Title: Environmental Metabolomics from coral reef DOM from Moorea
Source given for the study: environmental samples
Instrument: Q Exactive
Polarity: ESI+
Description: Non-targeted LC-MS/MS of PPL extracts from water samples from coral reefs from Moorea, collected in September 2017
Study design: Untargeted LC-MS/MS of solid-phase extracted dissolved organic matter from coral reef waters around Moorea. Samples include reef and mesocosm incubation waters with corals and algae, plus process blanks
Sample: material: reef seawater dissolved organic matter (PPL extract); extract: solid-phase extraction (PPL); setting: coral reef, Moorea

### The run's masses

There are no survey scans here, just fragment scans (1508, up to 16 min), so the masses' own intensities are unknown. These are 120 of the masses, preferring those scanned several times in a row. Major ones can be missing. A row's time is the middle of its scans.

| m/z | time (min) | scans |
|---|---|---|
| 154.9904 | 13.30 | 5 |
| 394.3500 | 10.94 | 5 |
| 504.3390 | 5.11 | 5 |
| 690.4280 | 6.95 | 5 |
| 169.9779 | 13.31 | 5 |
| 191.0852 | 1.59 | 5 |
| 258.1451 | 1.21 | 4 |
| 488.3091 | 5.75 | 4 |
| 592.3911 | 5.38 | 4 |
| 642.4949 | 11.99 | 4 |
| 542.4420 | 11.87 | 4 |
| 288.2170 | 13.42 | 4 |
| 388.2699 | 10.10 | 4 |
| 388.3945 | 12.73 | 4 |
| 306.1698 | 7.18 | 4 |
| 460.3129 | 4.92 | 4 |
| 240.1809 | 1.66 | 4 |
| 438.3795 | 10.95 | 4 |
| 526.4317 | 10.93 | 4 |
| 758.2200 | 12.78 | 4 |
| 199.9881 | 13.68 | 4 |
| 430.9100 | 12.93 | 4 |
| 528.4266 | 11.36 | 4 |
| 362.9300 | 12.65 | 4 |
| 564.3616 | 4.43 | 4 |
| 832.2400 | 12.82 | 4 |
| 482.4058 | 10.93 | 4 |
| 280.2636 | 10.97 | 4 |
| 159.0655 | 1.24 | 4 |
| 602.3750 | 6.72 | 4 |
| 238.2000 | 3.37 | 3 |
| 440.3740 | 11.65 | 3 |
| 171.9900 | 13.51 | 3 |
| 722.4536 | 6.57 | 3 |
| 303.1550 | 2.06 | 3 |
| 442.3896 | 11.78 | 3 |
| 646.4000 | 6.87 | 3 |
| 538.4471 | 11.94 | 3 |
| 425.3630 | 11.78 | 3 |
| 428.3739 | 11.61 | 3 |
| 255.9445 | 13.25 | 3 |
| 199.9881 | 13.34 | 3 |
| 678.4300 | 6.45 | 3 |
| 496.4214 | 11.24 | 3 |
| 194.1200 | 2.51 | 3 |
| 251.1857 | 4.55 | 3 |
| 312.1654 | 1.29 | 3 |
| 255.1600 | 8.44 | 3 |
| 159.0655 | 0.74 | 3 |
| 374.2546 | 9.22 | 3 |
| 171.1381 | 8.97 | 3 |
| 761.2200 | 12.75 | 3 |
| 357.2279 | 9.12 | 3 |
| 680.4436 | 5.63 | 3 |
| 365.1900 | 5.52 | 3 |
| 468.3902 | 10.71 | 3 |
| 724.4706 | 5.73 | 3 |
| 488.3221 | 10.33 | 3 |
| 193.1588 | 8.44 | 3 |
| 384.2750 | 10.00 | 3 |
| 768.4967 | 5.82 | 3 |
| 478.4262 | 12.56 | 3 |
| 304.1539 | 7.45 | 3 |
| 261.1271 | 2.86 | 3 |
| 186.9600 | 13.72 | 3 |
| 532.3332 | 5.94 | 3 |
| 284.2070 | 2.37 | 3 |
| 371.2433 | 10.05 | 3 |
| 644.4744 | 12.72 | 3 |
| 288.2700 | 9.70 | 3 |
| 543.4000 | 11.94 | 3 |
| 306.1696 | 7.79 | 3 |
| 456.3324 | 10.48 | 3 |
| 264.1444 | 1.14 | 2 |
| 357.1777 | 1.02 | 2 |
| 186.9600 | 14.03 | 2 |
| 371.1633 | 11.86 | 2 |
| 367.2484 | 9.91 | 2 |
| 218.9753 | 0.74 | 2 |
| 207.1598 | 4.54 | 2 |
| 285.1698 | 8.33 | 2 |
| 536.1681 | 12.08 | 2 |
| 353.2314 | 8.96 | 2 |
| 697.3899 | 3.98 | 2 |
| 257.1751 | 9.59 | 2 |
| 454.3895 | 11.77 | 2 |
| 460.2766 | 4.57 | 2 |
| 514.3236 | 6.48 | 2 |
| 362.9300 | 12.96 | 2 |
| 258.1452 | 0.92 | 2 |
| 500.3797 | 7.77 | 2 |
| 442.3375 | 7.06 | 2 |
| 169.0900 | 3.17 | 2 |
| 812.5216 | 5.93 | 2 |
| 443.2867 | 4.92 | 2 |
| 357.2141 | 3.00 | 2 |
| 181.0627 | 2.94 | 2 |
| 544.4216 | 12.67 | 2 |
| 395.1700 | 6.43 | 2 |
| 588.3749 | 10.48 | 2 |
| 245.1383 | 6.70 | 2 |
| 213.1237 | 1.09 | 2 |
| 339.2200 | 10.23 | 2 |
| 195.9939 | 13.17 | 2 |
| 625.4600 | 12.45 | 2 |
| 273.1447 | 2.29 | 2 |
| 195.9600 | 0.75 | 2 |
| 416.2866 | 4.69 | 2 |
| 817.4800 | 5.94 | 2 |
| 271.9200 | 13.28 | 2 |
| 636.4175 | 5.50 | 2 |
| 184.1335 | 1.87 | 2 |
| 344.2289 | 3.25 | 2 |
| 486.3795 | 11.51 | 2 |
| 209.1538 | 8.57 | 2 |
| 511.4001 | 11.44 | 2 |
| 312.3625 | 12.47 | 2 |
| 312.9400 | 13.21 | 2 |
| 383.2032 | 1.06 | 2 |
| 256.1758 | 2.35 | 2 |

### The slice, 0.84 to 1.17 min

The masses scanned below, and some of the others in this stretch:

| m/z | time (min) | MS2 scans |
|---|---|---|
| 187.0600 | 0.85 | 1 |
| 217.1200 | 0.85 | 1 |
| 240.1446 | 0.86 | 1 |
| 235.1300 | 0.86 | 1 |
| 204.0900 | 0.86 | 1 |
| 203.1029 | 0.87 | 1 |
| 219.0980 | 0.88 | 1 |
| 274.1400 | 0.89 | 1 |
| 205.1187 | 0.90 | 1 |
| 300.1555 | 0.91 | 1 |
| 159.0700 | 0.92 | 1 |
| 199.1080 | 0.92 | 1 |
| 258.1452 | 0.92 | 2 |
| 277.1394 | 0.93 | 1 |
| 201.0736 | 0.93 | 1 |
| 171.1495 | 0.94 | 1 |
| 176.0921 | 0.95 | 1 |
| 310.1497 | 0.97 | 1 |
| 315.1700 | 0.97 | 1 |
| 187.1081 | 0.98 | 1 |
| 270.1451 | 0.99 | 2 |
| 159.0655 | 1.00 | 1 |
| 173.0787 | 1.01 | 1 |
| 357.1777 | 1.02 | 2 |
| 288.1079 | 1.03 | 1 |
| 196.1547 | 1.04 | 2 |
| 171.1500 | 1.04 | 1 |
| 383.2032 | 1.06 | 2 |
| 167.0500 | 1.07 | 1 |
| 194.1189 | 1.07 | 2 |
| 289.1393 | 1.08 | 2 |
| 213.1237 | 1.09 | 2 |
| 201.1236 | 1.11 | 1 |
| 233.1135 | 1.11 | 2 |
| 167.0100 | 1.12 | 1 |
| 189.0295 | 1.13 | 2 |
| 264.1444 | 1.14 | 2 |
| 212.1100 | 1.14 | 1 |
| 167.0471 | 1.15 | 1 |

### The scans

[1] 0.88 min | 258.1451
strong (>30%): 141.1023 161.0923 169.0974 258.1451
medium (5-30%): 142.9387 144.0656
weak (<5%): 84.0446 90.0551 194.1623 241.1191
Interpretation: Likely formula C11H19N3O4 ([M+H]+, ion C11H20N3O4+). Estimated probability 1.00.
Peak assignments:
  258.1451: C11H20N3O4+ (precursor)
  169.0974: C8H13N2O2+
  161.0923: C6H13N2O3+
  144.0656: C6H10NO3+
  141.1023: C7H13N2O+

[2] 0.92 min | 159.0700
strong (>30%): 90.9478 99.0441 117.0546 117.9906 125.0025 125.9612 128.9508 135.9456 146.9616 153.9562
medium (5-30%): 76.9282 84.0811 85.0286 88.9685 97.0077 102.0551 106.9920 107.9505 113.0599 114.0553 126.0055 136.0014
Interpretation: Reads as inorganic or metal-containing ion. This scan alone may not settle the call. Estimated probability 0.78.

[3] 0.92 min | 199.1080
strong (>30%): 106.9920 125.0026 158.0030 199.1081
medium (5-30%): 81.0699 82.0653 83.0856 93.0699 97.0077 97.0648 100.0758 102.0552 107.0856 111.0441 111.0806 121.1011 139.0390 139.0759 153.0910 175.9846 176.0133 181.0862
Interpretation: Tentative composition C9H15N2O3+. Some main peaks are unassigned, so the spectrum may be mixed.

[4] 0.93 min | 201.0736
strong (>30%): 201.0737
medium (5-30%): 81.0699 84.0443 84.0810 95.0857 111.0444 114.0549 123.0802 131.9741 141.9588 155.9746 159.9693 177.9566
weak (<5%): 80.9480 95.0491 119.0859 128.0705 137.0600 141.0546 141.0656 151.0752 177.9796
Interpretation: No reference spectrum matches. Formula: undetermined. Low-mass fragments fit 141.0656 C6H9N2O2+, 128.0705 C6H10NO2+, 123.0802 C8H11O+, 84.0443 C4H6NO+.

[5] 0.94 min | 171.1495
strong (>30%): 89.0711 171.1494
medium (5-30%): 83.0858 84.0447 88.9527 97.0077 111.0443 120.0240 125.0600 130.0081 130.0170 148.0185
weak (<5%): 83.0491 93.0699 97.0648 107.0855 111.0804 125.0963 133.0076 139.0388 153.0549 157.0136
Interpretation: Likely formula C9H18N2O ([M+H]+, ion C9H19N2O+). Estimated probability 0.94.
Peak assignments:
  171.1494: C9H19N2O+ (precursor)
  125.0963: C8H13O+
  111.0804: C7H11O+
  107.0855: C8H11+
  97.0648: C6H9O+
  93.0699: C7H9+
  89.0711: C3H9N2O+
  84.0447: C4H6NO+
  83.0858: C6H11+
  83.0491: C5H7O+

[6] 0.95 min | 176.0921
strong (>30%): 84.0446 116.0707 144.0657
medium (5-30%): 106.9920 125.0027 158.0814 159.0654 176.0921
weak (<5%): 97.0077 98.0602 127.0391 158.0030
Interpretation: [M+H]+ of C7H13NO4; best candidate, uncertain: dimethyl 2-aminopentanedioate, COC(=O)CCC(N)C(=O)OC. Estimated probability 0.69. Class: Carboxylic acids and derivatives.
Peak assignments:
  176.0921: C7H14NO4+ (precursor)
  159.0654: C7H11O4+
  158.0814: C7H12NO3+
  144.0657: C6H10NO3+
  116.0707: C5H10NO2+
  84.0446: C4H6NO+
Candidates for C7H13NO4 [M+H]+, with the chance of each:
  69% dimethyl 2-aminopentanedioate, COC(=O)CCC(N)C(=O)OC
  31% not listed

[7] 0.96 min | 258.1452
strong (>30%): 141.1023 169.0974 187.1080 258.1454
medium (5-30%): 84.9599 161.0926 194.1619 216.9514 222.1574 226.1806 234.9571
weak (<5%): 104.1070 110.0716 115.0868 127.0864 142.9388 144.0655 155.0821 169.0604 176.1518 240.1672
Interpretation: Likely formula C11H19N3O4 ([M+H]+, ion C11H20N3O4+). Estimated probability 0.98. Class: Carboxylic acids and derivatives.
Peak assignments:
  258.1454: C11H20N3O4+ (precursor)
  187.1080: C8H15N2O3+
  169.0974: C8H13N2O2+
  161.0926: C6H13N2O3+
  141.1023: C7H13N2O+
Candidates for C11H19N3O4 [M+H]+, with the chance of each:
  15% Ala-Pro-Ala, CC(N)C(=O)N1CCCC1C(=O)NC(C)C(=O)O
  3% CNCC(=O)N1CCCC1C(=O)NC(C)C(=O)O (in silico)
  82% not listed

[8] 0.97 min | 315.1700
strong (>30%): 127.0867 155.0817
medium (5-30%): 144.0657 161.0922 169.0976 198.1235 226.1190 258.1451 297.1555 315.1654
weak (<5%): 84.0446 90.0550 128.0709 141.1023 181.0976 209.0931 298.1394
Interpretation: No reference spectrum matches. Formula candidates: C18H23N2O3+ 0.50. The first would be C18H22N2O3 as [M+H]+. Assuming C18H23N2O3+: peaks explained: 169.0976 C8H13N2O2+, 161.0922 C6H13N2O3+, 155.0817 C7H11N2O2+, 144.0657 C6H10NO3+, 141.1023 C7H13N2O+, 127.0867 C6H11N2O+.

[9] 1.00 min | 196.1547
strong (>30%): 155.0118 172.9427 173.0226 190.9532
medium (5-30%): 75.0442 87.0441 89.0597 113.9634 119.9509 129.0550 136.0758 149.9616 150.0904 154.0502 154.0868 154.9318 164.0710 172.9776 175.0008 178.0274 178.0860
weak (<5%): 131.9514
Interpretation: Tentative composition C8H22NO4+. This scan alone may not settle the call. Some main peaks are unassigned, so the spectrum may be mixed.

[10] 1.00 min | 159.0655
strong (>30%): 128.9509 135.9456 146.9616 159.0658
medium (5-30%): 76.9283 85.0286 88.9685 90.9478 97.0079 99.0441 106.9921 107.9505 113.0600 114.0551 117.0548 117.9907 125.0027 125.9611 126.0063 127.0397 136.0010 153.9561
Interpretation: Elutes with scan 6, and the two masses fit one molecule, C7H13NO4, as [M+H]+ there and [M+H-NH3]+ here. From this scan alone: Reads as inorganic or metal-containing ion. Estimated probability 0.80.

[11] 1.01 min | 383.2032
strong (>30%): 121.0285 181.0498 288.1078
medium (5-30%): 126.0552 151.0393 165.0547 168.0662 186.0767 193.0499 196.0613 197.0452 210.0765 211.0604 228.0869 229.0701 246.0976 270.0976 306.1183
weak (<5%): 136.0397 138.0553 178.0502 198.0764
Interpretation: Tentative composition C15H31N2O9+. Another ion of the same compound would help confirm this. Estimated probability 0.54.
Peak assignments:
  306.1183: C12H20NO8+
  288.1078: C12H18NO7+
  270.0976: C12H16NO6+
  210.0765: C10H12NO4+
  197.0452: C9H9O5+
  196.0613: C9H10NO4+
  193.0499: C10H9O4+
  186.0767: C8H12NO4+
  181.0498: C9H9O4+
  178.0502: C9H8NO3+
  168.0662: C8H10NO3+
  165.0547: C9H9O3+
  151.0393: C8H7O3+
  138.0553: C7H8NO2+
  136.0397: C7H6NO2+
  126.0552: C6H8NO2+
  121.0285: C7H5O2+

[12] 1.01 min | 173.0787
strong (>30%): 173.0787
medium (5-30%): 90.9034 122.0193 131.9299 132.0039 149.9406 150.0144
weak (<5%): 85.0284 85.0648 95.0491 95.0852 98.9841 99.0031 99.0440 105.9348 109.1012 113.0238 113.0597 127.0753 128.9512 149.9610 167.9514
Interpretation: Tentative composition C6H14NaO4+. This scan alone may not settle the call.

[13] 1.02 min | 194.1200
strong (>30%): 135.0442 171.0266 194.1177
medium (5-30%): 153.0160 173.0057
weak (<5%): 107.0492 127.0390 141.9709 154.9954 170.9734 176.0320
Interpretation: Tentative composition C11H16NO2+.

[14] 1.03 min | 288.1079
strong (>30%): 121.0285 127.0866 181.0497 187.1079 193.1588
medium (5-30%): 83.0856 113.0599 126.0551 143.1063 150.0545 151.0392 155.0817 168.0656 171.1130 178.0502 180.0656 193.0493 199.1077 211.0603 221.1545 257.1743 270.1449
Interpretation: Tentative composition C12H18NO7+.

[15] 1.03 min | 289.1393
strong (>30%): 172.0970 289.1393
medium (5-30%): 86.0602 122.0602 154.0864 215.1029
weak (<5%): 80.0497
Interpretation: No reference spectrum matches. Formula candidates: C12H21N2O6+ 0.66. The first would be C12H20N2O6 as [M+H]+. Assuming C12H21N2O6+: fragment formulas: 215.1029 C9H15N2O4+, 172.0970 C8H14NO3+, 154.0864 C8H12NO2+, 122.0602 C7H8NO+, 86.0602 C4H8NO+. Mass differences fit C8H13NO5 to 86.0602.

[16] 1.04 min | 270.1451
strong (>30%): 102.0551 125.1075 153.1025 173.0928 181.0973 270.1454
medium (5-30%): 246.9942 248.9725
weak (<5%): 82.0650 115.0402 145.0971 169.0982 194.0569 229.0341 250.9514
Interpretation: Likely formula C12H19N3O4 ([M+H]+, ion C12H20N3O4+). Estimated probability 0.74. Class: Carboxylic acids and derivatives.
Peak assignments:
  270.1454: C12H20N3O4+ (precursor)
  181.0973: C9H13N2O2+
  173.0928: C7H13N2O3+
  153.1025: C8H13N2O+
  125.1075: C7H13N2+
  102.0551: C4H8NO2+

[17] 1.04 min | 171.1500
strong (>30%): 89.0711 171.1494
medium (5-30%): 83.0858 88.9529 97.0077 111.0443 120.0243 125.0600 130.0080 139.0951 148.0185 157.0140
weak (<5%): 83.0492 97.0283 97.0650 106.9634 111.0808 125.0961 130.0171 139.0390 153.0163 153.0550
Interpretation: Likely formula C9H18N2O ([M+H]+, ion C9H19N2O+). Estimated probability 0.94.
Peak assignments:
  171.1494: C9H19N2O+ (precursor)
  125.0961: C8H13O+
  111.0808: C7H11O+
  97.0650: C6H9O+
  89.0711: C3H9N2O+
  83.0858: C6H11+
  83.0492: C5H7O+

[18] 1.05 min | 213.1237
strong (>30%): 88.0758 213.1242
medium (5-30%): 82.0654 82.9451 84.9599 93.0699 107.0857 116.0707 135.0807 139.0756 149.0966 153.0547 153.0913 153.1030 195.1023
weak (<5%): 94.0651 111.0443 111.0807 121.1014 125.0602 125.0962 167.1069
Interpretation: Likely formula C10H16N2O3 ([M+H]+, ion C10H17N2O3+). Estimated probability 0.84.
Peak assignments:
  213.1242: C10H17N2O3+ (precursor)
  153.1030: C8H13N2O+
  153.0913: C9H13O2+
  153.0547: C8H9O3+
  139.0756: C8H11O2+
  135.0807: C9H11O+
  125.0962: C8H13O+
  125.0602: C7H9O2+
  121.1014: C9H13+
  116.0707: C5H10NO2+
  111.0807: C7H11O+
  111.0443: C6H7O2+
  107.0857: C8H11+
  94.0651: C6H8N+
  93.0699: C7H9+
  88.0758: C4H10NO+
  82.0654: C5H8N+

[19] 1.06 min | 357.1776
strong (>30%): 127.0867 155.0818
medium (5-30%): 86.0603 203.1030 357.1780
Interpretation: Likely formula C15H24N4O6 ([M+H]+, ion C15H25N4O6+). Estimated probability 1.00.
Peak assignments:
  357.1780: C15H25N4O6+ (precursor)
  203.1030: C8H15N2O4+
  155.0818: C7H11N2O2+
  127.0867: C6H11N2O+
  86.0603: C4H8NO+

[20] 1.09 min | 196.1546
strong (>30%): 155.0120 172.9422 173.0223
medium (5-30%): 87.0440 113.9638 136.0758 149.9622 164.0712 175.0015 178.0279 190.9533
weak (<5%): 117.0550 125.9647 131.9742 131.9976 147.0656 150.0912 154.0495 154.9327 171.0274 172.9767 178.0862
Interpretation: Tentative composition C8H22NO4+. This scan alone may not settle the call. Some main peaks are unassigned, so the spectrum may be mixed.

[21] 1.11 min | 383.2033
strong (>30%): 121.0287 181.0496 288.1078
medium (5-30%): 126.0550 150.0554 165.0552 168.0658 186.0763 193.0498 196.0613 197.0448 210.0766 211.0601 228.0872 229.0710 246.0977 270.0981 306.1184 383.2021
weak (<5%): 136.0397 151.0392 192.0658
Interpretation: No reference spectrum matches. Formula: undetermined. Low-mass fragments fit 168.0658 C8H10NO3+, 126.0550 C6H8NO2+.

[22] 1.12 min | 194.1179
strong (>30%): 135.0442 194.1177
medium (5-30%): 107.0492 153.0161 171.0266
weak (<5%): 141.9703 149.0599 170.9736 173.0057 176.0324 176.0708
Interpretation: The ion is C11H16NO2+. This scan alone may not settle the call. Estimated probability 0.95.
Peak assignments:
  194.1177: C11H16NO2+ (precursor)
  135.0442: C8H7O2+
  107.0492: C7H7O+

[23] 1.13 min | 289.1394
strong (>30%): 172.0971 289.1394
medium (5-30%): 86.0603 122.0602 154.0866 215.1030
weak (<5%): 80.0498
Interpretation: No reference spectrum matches. Formula candidates: C12H21N2O6+ 0.78. The first would be C12H20N2O6 as [M+H]+. Assuming C12H21N2O6+: fragments: 215.1030 C9H15N2O4+, 172.0971 C8H14NO3+, 154.0866 C8H12NO2+, 122.0602 C7H8NO+, 86.0603 C4H8NO+. Mass differences fit C8H13NO5 to 86.0603.

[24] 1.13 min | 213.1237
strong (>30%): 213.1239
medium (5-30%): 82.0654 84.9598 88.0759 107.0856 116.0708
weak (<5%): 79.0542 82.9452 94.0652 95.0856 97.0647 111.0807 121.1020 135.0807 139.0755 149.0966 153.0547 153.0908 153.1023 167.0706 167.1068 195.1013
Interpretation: Likely formula C10H16N2O3 ([M+H]+, ion C10H17N2O3+). Estimated probability 0.83.
Peak assignments:
  213.1239: C10H17N2O3+ (precursor)
  167.0706: C9H11O3+
  153.1023: C8H13N2O+
  153.0908: C9H13O2+
  153.0547: C8H9O3+
  139.0755: C8H11O2+
  135.0807: C9H11O+
  121.1020: C9H13+
  116.0708: C5H10NO2+
  111.0807: C7H11O+
  107.0856: C8H11+
  97.0647: C6H9O+
  95.0856: C7H11+
  94.0652: C6H8N+
  88.0759: C4H10NO+
  82.0654: C5H8N+
  79.0542: C6H7+

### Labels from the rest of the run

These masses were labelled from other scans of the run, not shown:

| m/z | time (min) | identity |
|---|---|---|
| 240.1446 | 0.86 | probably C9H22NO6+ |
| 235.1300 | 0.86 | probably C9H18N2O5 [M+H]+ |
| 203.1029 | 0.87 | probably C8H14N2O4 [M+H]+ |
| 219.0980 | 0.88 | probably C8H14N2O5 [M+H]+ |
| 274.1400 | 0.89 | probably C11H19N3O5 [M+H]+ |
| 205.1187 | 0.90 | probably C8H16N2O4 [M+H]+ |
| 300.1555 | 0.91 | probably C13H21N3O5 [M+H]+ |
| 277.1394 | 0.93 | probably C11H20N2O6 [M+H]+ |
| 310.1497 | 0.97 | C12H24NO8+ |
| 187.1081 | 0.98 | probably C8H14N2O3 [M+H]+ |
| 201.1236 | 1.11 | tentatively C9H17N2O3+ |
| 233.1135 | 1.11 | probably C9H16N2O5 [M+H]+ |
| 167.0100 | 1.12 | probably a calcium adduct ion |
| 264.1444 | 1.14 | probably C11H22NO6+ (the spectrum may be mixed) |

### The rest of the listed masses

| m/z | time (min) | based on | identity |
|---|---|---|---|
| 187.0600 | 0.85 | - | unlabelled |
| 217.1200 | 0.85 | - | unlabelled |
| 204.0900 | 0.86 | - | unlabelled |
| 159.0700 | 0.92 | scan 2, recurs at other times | probably an inorganic or metal-containing ion (perhaps background, or a peak's tail) |
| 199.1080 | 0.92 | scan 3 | tentatively C9H15N2O3+ (the spectrum may be mixed) |
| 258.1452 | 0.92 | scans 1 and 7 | probably C11H19N3O4 [M+H]+ |
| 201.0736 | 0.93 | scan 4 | unlabelled |
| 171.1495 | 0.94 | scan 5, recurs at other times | probably C9H18N2O [M+H]+ (perhaps background, or a peak's tail) |
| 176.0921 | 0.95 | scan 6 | tentatively dimethyl 2-aminopentanedioate, C7H13NO4 [M+H]+ |
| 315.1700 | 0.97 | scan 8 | unlabelled |
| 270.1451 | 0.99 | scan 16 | probably C12H19N3O4 [M+H]+ |
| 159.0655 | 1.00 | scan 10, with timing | probably [M+H-NH3]+ of the molecule that gives 176.0921 (tentatively dimethyl 2-aminopentanedioate) |
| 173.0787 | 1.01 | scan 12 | tentatively C6H14NaO4+ |
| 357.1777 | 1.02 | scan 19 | probably C15H24N4O6 [M+H]+ |
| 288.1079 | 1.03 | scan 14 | tentatively C12H18NO7+ |
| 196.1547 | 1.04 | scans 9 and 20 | tentatively C8H22NO4+ (the spectrum may be mixed) |
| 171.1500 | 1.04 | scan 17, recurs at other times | probably C9H18N2O [M+H]+ (perhaps background, or a peak's tail) |
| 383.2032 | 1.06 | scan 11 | tentatively C15H31N2O9+ |
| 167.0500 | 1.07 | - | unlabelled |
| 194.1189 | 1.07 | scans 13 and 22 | tentatively C11H16NO2+ |
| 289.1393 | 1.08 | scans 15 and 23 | unlabelled |
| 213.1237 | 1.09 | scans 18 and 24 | probably C10H16N2O3 [M+H]+ |
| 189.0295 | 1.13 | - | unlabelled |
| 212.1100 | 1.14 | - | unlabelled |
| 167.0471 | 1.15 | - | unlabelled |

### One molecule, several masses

- At 0.95 min, 2 masses probably come from one molecule, tentatively dimethyl 2-aminopentanedioate (C7H13NO4): 176.0921 [M+H]+ and 159.0655 [M+H-NH3]+.